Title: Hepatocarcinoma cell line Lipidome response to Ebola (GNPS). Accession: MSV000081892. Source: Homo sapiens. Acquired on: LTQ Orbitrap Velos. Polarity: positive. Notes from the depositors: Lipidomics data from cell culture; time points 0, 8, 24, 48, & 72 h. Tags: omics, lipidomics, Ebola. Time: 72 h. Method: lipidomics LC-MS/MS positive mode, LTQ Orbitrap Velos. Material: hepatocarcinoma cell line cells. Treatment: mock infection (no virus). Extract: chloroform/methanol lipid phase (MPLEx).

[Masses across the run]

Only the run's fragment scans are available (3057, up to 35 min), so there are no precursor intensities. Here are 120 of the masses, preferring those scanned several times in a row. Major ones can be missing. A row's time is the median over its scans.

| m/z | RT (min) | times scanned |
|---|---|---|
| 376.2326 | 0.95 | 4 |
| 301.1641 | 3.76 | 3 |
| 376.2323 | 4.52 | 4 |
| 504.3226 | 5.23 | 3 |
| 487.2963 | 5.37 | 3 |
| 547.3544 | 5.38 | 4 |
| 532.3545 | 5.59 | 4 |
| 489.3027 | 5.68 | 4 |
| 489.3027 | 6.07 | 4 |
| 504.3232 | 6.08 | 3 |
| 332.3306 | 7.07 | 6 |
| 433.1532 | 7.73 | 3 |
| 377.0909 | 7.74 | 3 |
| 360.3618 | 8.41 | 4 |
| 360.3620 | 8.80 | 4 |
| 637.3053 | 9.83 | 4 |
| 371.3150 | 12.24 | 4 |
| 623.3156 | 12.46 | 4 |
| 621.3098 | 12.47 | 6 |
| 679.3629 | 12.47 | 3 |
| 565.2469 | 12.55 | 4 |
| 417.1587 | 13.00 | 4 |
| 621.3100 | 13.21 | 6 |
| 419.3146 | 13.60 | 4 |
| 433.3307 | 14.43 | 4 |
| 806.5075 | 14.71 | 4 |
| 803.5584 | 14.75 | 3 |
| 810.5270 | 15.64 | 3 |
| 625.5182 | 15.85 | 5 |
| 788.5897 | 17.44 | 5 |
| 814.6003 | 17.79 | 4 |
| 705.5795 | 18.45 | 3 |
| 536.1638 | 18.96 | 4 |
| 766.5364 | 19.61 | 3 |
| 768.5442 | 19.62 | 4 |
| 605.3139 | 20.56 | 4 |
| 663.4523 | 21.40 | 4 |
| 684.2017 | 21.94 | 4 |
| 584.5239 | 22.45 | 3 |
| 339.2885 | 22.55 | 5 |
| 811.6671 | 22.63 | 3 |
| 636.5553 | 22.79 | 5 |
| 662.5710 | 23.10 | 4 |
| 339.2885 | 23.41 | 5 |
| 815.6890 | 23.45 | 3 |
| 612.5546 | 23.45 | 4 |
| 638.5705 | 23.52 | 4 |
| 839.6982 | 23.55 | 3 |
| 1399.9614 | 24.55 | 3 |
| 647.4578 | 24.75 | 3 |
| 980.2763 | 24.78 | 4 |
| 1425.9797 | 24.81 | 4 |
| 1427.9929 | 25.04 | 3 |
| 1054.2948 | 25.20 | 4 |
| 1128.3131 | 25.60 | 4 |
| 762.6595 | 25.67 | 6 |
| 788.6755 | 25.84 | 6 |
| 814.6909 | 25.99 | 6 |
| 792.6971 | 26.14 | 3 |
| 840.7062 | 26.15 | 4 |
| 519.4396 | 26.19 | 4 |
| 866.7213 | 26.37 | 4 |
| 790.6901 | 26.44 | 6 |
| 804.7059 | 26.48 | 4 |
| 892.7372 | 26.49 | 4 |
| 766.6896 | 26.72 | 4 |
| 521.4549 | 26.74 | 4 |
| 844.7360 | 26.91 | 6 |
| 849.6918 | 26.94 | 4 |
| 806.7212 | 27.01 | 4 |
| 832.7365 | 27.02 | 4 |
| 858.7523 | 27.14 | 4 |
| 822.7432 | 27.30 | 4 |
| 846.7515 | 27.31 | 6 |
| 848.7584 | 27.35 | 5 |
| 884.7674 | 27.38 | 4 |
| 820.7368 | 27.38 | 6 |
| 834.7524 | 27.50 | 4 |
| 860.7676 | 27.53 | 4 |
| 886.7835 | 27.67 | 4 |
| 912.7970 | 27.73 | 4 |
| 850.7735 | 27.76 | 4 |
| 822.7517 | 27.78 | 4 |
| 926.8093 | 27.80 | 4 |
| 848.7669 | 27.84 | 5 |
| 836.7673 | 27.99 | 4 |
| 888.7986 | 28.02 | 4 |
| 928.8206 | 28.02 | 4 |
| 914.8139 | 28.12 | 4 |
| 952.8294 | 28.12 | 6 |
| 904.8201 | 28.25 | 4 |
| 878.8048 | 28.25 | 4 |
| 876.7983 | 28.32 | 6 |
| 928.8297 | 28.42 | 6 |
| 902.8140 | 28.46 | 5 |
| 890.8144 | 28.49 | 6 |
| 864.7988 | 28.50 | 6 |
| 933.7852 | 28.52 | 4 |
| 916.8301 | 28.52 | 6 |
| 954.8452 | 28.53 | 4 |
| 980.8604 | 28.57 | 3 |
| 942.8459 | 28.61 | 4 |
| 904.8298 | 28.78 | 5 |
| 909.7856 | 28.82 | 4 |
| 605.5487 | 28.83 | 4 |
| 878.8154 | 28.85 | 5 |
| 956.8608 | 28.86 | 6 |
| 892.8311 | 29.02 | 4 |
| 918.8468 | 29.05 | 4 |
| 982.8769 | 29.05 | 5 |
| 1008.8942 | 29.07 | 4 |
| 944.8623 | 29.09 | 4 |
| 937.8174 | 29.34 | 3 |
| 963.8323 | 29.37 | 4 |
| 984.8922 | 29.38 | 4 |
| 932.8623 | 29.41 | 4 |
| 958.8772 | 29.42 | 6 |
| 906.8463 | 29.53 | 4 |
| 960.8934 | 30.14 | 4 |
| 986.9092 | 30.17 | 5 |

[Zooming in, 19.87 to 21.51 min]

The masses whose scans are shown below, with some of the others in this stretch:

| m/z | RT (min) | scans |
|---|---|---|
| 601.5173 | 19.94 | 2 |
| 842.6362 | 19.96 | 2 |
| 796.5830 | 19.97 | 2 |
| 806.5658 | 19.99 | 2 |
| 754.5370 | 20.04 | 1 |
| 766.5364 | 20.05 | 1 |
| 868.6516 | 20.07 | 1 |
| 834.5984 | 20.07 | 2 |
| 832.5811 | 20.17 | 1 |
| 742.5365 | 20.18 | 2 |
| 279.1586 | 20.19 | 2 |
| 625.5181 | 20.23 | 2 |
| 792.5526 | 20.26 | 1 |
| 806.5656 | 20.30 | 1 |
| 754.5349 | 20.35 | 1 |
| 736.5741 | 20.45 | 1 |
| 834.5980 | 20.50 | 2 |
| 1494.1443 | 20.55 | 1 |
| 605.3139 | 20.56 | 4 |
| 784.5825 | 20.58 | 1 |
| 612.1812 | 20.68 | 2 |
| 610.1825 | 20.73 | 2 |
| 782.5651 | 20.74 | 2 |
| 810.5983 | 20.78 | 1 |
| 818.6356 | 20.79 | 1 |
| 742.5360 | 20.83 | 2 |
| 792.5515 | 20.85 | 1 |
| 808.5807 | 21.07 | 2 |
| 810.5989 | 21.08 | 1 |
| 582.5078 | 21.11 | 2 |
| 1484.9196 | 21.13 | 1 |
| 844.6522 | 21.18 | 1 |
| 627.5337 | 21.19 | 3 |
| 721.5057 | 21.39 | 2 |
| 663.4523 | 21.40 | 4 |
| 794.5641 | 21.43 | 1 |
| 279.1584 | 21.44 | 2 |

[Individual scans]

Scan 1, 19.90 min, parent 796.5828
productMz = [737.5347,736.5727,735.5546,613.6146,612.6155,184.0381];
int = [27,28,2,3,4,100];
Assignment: Ion formula probably C45H83NO8P+.

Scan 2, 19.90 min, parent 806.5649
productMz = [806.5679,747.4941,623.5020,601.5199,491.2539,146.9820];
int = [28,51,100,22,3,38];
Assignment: Ion formula probably C44H82NNaO8P+. A better scan would help confirm this.
Fragment ions:
- 806.5679 precursor
- 747.4941 C41H73NaO8P+ (loss of C3H9N)
- 601.5199 C39H69O4+
- 146.9820 C2H5NaO4P+

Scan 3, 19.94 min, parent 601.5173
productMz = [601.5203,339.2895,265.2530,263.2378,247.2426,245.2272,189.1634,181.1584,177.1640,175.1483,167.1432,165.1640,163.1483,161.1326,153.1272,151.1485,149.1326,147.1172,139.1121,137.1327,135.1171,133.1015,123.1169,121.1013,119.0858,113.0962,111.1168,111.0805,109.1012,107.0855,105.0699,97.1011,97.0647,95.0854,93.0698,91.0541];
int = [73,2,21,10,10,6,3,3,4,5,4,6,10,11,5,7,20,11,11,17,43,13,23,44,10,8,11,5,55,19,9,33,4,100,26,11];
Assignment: Ion formula probably C39H69O4+.
Fragment ions:
- 601.5203 precursor
- 265.2530 C18H33O+
- 263.2378 C18H31O+
- 247.2426 C18H31+
- 245.2272 C18H29+
- 177.1640 C13H21+
- 175.1483 C13H19+
- 167.1432 C11H19O+
- 165.1640 C12H21+
- 163.1483 C12H19+
- 161.1326 C12H17+
- 153.1272 C10H17O+
- 151.1485 C11H19+
- 149.1326 C11H17+
- 147.1172 C11H15+
- 139.1121 C9H15O+
- 137.1327 C10H17+
- 135.1171 C10H15+
- 133.1015 C10H13+
- 123.1169 C9H15+
- 121.1013 C9H13+
- 119.0858 C9H11+
- 113.0962 C7H13O+
- 111.1168 C8H15+
- 111.0805 C7H11O+
- 109.1012 C8H13+
- 107.0855 C8H11+
- 105.0699 C8H9+
- 97.1011 C7H13+
- 97.0647 C6H9O+
- 95.0854 C7H11+
- 93.0698 C7H9+
- 91.0541 C7H7+

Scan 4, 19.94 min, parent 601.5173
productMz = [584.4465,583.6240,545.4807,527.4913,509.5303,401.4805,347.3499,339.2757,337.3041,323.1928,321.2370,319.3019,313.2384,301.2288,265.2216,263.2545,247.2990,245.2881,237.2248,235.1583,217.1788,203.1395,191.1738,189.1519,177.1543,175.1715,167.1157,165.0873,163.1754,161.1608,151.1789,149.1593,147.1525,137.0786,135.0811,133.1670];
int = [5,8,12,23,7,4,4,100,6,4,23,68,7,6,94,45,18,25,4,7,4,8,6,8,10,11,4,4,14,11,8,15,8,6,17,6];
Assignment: Ion formula probably C39H69O4+. Much of the strong signal is not assigned to this ion.

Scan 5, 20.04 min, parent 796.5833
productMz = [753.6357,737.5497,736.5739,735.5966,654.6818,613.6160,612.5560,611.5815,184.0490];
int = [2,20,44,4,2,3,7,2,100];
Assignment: Ion formula probably C45H83NO8P+. A better scan would help confirm this.
Fragment ions:
- 737.5497 C43H78O7P+ (loss of C2H5NO)
- 612.5560 C37H74NO5+

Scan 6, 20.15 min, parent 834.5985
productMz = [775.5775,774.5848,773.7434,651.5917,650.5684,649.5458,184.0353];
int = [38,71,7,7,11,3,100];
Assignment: Composition C48H85NO8P+; not identified further. A better scan would help confirm this.

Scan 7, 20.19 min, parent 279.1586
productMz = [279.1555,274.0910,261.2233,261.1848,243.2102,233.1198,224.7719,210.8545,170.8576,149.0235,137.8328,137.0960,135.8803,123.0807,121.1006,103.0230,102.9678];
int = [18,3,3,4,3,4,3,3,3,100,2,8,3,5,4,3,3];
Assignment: Likely formula C16H22O4 ([M+H]+, ion C16H23O4+). Likely class: Benzene and substituted derivatives. A better scan would help confirm this.
Possible structures for C16H22O4 [M+H]+ (probability):
- Dibutyl phthalate, CCCCOC(=O)c1ccccc1C(=O)OCCCC: 0.29
- Octyl hydrogen phthalate, CCCCCCCCOC(=O)c1ccccc1C(=O)O: 0.05
- Diisobutyl phthalate, CC(C)COC(=O)c1ccccc1C(=O)OCC(C)C: 0.05
- not listed: 0.61
Fragment ions:
- 149.0235 C8H5O3+
- 137.0960 C9H13O+
- 123.0807 C8H11O+
- 121.1006 C9H13+

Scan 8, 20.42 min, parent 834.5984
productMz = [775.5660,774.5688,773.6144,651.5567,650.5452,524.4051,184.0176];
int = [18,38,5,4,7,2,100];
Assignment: Ion formula probably C48H85NO8P+. A better scan would help confirm this.

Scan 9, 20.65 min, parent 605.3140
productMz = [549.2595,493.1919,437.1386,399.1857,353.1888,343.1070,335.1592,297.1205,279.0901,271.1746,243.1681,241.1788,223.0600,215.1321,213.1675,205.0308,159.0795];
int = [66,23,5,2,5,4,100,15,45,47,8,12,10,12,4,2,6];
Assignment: Composition C33H51O6P2+; not identified further. A better scan would help confirm this.

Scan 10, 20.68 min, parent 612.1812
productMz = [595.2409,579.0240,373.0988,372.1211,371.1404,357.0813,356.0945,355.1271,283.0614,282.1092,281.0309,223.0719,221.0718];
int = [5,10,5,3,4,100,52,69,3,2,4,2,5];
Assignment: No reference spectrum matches. Formula candidates: C29H30N3O12+ 0.12.

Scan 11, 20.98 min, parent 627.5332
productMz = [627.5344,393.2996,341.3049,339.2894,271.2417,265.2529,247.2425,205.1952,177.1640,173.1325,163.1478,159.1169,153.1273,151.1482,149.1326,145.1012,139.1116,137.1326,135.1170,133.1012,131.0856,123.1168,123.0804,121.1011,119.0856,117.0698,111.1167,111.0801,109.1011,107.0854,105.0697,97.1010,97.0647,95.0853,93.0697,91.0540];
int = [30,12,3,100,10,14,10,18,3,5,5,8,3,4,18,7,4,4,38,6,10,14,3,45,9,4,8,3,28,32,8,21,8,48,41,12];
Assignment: Likely formula C41H72O5 ([M+H-H2O]+, ion C41H71O4+). Likely class: Glycerolipids.
Fragment ions:
- 627.5344 precursor
- 393.2996 C24H41O4+
- 339.2894 C21H39O3+
- 271.2417 C20H31+
- 265.2529 C18H33O+
- 247.2425 C18H31+
- 205.1952 C15H25+
- 173.1325 C13H17+
- 163.1478 C12H19+
- 159.1169 C12H15+
- 151.1482 C11H19+
- 149.1326 C11H17+
- 145.1012 C11H13+
- 137.1326 C10H17+
- 135.1170 C10H15+
- 133.1012 C10H13+
- 131.0856 C10H11+
- 123.1168 C9H15+
- 121.1011 C9H13+
- 119.0856 C9H11+
- 117.0698 C9H9+
- 111.1167 C8H15+
- 109.1011 C8H13+
- 107.0854 C8H11+
- 105.0697 C8H9+
- 97.1010 C7H13+
- 97.0647 C6H9O+
- 95.0853 C7H11+
- 93.0697 C7H9+
- 91.0540 C7H7+

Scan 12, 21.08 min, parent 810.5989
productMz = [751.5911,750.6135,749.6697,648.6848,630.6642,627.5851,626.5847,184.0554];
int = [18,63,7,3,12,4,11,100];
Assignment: Ion formula probably C46H85NO8P+. Much of the strong signal is not assigned to this ion.

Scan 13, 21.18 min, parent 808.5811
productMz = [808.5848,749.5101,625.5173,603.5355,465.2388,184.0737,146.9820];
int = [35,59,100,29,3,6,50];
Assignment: Ion formula probably C44H84NNaO8P+. Likely class: Glycerophospholipids.
Fragment ions:
- 808.5848 precursor
- 749.5101 C41H75NaO8P+ (loss of C3H9N)
- 603.5355 C39H71O4+
- 146.9820 C2H5NaO4P+

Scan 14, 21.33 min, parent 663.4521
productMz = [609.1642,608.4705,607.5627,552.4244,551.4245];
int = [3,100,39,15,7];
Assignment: Composition C42H64O4P+; not identified further. A better scan would help confirm this. Much of the strong signal is not assigned to this ion.

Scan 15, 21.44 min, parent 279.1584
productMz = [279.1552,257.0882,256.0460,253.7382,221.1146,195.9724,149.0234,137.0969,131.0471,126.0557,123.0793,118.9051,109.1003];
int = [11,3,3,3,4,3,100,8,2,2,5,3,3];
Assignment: Tentatively Dibutyl phthalate, CCCCOC(=O)c1ccccc1C(=O)OCCCC or a related isomer (C16H22O4, [M+H]+). Likely class: Benzene and substituted derivatives. A better scan would help confirm this.
Fragment ions:
- 149.0234 C8H5O3+
- 137.0969 C9H13O+

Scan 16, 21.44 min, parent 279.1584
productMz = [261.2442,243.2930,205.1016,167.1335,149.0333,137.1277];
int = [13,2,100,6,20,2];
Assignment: Ion formula probably C16H23O4+.

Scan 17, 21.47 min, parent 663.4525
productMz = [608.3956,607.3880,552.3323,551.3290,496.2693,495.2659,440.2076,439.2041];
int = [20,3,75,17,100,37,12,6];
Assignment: Likely Tris(2,4-di-tert-butylphenyl)phosphate, CC(C)(C)c1ccc(OP(=O)(Oc2ccc(C(C)(C)C)cc2C(C)(C)C)Oc2ccc(C(C)(C)C)cc2C(C)(C)C)c(C(C)(C)C)c1 (C42H63O4P, [M+H]+).

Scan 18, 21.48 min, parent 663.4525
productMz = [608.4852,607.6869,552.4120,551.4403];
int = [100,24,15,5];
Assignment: Composition C42H64O4P+; not identified further. A better scan would help confirm this.

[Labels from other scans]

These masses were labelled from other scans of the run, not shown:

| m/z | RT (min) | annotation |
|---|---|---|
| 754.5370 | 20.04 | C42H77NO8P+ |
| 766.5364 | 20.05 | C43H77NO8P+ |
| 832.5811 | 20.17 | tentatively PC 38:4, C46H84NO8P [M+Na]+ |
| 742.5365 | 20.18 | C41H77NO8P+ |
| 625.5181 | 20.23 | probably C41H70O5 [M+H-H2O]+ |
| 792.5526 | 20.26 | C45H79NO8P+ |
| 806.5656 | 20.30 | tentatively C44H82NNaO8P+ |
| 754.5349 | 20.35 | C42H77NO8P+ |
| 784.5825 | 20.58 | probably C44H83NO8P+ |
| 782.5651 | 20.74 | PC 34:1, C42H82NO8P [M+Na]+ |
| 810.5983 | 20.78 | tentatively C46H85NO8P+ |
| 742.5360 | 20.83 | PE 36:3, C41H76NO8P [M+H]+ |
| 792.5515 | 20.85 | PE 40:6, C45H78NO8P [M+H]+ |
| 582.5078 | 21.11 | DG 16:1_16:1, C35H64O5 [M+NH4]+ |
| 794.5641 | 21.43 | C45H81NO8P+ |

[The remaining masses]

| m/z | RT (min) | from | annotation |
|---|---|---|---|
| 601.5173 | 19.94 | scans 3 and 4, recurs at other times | tentatively C39H69O4+ (perhaps background, or a peak's tail) |
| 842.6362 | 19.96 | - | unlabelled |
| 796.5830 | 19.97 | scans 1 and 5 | tentatively C45H83NO8P+ |
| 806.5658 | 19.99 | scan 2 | tentatively C44H82NNaO8P+ |
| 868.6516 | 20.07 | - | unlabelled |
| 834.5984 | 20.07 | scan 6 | probably C48H85NO8P+ |
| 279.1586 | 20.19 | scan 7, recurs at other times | probably C16H22O4 [M+H]+ (perhaps background, or a peak's tail) |
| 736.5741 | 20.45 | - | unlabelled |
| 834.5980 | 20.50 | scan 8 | tentatively C48H85NO8P+ |
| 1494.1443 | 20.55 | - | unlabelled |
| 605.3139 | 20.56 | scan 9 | probably C33H51O6P2+ |
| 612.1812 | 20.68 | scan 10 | unlabelled |
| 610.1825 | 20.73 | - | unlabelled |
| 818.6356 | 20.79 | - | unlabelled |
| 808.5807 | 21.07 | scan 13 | tentatively C44H84NNaO8P+ |
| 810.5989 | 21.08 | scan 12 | tentatively C46H85NO8P+ (the spectrum may be mixed) |
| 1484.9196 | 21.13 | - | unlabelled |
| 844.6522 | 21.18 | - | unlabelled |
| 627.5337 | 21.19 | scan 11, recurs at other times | probably C41H72O5 [M+H-H2O]+ (perhaps background, or a peak's tail) |
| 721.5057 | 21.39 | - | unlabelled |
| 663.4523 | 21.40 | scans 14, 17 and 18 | likely Tris(2,4-di-tert-butylphenyl)phosphate, C42H63O4P [M+H]+, usually a lab contaminant |
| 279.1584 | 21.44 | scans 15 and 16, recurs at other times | tentatively Dibutyl phthalate or an isomer, C16H22O4 [M+H]+, usually a lab contaminant (perhaps background, or a peak's tail) |